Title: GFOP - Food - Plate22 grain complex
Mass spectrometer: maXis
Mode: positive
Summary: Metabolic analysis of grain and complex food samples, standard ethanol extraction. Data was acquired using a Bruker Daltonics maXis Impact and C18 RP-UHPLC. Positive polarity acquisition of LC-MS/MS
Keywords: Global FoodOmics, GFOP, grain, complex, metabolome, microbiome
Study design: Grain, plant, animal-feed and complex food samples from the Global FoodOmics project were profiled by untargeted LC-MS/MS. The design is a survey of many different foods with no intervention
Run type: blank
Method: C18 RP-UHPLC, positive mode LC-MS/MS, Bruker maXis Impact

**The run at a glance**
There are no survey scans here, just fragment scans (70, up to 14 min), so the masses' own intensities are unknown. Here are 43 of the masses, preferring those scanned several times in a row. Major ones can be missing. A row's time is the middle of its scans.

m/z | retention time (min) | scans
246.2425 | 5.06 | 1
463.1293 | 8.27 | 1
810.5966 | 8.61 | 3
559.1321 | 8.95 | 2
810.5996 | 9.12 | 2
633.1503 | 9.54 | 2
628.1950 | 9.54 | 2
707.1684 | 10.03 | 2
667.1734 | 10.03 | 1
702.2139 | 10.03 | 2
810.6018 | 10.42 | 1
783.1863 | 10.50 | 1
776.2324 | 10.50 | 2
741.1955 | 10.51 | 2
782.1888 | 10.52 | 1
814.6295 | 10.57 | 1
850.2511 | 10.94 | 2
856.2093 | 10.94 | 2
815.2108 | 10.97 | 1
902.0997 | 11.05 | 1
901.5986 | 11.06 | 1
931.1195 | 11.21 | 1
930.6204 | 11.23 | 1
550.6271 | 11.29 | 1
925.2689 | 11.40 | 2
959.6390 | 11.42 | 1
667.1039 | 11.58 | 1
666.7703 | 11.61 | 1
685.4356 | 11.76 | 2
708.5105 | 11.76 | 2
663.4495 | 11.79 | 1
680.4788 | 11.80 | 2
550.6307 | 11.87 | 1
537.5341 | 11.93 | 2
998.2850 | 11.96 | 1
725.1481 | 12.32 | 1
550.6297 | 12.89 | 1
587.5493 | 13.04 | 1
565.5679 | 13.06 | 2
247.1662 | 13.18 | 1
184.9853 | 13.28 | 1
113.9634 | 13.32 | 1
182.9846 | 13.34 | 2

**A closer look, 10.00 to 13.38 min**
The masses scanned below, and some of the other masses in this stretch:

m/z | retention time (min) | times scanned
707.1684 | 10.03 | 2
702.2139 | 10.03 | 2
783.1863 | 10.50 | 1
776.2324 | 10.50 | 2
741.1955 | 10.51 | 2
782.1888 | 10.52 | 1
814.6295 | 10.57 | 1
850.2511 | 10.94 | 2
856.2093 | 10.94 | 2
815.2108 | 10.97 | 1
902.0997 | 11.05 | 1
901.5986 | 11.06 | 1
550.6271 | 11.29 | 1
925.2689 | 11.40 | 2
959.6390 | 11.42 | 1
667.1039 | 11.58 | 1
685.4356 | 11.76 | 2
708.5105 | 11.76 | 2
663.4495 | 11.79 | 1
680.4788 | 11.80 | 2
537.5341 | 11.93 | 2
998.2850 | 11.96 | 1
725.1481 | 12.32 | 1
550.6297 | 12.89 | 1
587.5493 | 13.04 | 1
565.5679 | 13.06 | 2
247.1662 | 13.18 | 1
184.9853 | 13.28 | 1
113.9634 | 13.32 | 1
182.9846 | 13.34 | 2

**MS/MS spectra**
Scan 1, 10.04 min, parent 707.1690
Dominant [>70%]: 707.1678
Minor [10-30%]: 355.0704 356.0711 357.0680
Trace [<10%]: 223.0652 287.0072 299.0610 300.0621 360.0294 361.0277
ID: Likely siloxane background ion. A better scan would help confirm this.

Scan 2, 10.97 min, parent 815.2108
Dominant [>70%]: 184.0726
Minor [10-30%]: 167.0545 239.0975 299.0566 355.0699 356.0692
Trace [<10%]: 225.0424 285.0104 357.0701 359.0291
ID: Likely siloxane background ion.

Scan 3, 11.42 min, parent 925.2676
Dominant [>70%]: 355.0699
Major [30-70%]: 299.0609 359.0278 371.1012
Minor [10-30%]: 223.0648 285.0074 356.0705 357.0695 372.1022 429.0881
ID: Likely siloxane background ion.

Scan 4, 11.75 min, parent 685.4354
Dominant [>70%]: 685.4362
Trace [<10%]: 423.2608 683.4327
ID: Best ion formula, uncertain: C37H67O7P2+. A better scan would help confirm this.

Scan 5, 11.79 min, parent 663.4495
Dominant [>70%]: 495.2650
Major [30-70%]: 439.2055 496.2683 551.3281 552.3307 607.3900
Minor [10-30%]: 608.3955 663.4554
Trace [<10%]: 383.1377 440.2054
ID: Likely Tris(2,4-di-tert-butylphenyl)phosphate, CC(C)(C)c1ccc(OP(=O)(Oc2ccc(C(C)(C)C)cc2C(C)(C)C)Oc2ccc(C(C)(C)C)cc2C(C)(C)C)c(C(C)(C)C)c1 (C42H63O4P, [M+H]+).
Assigned peaks: 663.4554: precursor; 607.3900: C38H56O4P+ (C4H8 lost); 551.3281: C34H48O4P+ (C8H16 lost); 495.2650: C30H40O4P+ (C12H24 lost); 439.2055: C26H32O4P+
Candidates for C42H63O4P [M+H]+, with the chance of each: Tris(2,4-di-tert-butylphenyl)phosphate, CC(C)(C)c1ccc(OP(=O)(Oc2ccc(C(C)(C)C)cc2C(C)(C)C)Oc2ccc(C(C)(C)C)cc2C(C)(C)C)c(C(C)(C)C)c1, p=0.84; something else, p=0.16

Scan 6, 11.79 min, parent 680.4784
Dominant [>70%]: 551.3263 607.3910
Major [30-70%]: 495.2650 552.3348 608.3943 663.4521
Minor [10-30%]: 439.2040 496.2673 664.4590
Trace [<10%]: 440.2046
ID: Comes out with scan 5, and the two masses fit one molecule, C42H63O4P, as [M+H]+ there and [M+NH4]+ here. Likely Tris(2,4-di-tert-butylphenyl)phosphate, CC(C)(C)c1ccc(OP(=O)(Oc2ccc(C(C)(C)C)cc2C(C)(C)C)Oc2ccc(C(C)(C)C)cc2C(C)(C)C)c(C(C)(C)C)c1 (C42H63O4P, [M+NH4]+).
Assigned peaks: 664.4590: C42H65O4P+•; 663.4521: C42H64O4P+ (NH3 lost); 607.3910: C38H56O4P+ (C4H11N lost); 552.3348: C34H49O4P+•; 551.3263: C34H48O4P+ (C8H19N lost); 495.2650: C30H40O4P+ (C12H27N lost); 439.2040: C26H32O4P+
Candidates for C42H63O4P [M+NH4]+, with the chance of each: Tris(2,4-di-tert-butylphenyl)phosphate, CC(C)(C)c1ccc(OP(=O)(Oc2ccc(C(C)(C)C)cc2C(C)(C)C)Oc2ccc(C(C)(C)C)cc2C(C)(C)C)c(C(C)(C)C)c1, p=0.80; something else, p=0.20

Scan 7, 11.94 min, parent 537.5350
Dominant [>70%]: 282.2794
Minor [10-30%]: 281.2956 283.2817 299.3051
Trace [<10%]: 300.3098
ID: [M+H]+ of C34H68N2O2; a weak lead is N-[2-(hexadecanoylamino)ethyl]hexadecanamide, CCCCCCCCCCCCCCCC(=O)NCCNC(=O)CCCCCCCCCCCCCCC or something close to it. Class: Fatty Acyls.
Assigned peaks: 299.3051: C18H39N2O+; 282.2794: C18H36NO+; 281.2956: C18H37N2+

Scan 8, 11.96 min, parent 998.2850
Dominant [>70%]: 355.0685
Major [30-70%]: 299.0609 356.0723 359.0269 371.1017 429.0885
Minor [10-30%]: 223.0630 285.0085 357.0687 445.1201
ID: Likely siloxane background ion.

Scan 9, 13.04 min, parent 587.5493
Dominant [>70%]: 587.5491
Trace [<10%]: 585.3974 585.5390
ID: The ion is C36H72N2NaO2+. Another ion of the same compound would help confirm this.

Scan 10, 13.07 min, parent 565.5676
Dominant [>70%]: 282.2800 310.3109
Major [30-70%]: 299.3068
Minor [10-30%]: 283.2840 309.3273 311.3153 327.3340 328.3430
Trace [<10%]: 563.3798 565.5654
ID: Best ion formula, uncertain: C36H73N2O2+. The call may need more than this one scan.
Assigned peaks: 565.5654: precursor; 310.3109: C20H40NO+; 309.3273: C20H41N2+; 299.3068: C18H39N2O+; 282.2800: C18H36NO+
Candidates for C36H72N2O2 [M+H]+, with the chance of each: N-[2-(hexadecanoylamino)ethyl]octadecanamide, CCCCCCCCCCCCCCCCCC(=O)NCCNC(=O)CCCCCCCCCCCCCCC, p=0.11; CCCCCCCCCCCCCCCC(=O)NCCN(CC)C(=O)CCCCCCCCCCCCCCC (in silico), p=0.05; something else, p=0.84

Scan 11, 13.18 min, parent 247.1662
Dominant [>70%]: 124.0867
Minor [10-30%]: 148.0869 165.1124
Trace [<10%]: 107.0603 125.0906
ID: Best ion formula, uncertain: C12H19N6+.
Assigned peaks: 148.0869: C8H10N3+ (C4H9N3 lost); 124.0867: C6H10N3+ (C6H9N3 lost); 107.0603: C6H7N2+ (C6H12N4 lost)

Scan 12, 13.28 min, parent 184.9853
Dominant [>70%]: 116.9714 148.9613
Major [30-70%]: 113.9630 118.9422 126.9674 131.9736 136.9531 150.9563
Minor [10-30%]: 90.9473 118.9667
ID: Likely inorganic or metal-containing ion.

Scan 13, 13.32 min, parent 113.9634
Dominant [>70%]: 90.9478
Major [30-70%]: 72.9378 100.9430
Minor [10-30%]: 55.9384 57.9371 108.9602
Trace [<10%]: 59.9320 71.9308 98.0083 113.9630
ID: Likely inorganic or metal-containing ion.

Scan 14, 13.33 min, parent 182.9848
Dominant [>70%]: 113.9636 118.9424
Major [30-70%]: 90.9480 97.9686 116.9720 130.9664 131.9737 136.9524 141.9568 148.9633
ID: Likely inorganic or metal-containing ion.

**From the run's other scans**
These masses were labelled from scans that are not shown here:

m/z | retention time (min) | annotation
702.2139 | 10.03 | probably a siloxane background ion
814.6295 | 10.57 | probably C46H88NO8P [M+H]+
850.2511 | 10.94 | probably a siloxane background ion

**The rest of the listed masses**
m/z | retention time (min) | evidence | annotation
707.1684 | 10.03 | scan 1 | probably a siloxane background ion
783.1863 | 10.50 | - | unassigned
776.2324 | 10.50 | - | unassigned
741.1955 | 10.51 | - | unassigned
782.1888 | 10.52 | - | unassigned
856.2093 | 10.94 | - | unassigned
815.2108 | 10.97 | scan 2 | probably a siloxane background ion
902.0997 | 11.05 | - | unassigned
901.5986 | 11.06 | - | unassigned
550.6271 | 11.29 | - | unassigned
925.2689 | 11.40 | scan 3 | probably a siloxane background ion
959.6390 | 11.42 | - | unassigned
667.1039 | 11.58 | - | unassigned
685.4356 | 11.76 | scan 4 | tentatively C37H67O7P2+
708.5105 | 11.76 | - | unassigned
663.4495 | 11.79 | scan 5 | likely Tris(2,4-di-tert-butylphenyl)phosphate, C42H63O4P [M+H]+, usually a lab contaminant
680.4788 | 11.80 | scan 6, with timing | probably [M+NH4]+ of the molecule that gives 663.4495 (likely Tris(2,4-di-tert-butylphenyl)phosphate), usually a lab contaminant
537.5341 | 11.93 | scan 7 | tentatively N-[2-(hexadecanoylamino)ethyl]hexadecanamide or an isomer, C34H68N2O2 [M+H]+, usually a lab contaminant
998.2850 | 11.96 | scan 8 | probably a siloxane background ion
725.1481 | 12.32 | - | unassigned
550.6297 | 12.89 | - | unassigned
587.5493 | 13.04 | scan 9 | probably C36H72N2NaO2+
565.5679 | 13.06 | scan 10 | tentatively C36H73N2O2+
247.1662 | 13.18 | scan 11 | tentatively C12H19N6+
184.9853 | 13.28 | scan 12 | probably an inorganic or metal-containing ion
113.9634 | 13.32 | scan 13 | probably an inorganic or metal-containing ion
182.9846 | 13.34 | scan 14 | probably an inorganic or metal-containing ion

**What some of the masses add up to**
- At 11.79 min, 2 masses probably come from one molecule, likely Tris(2,4-di-tert-butylphenyl)phosphate (C42H63O4P), usually a lab contaminant: 663.4495 [M+H]+ and 680.4788 [M+NH4]+.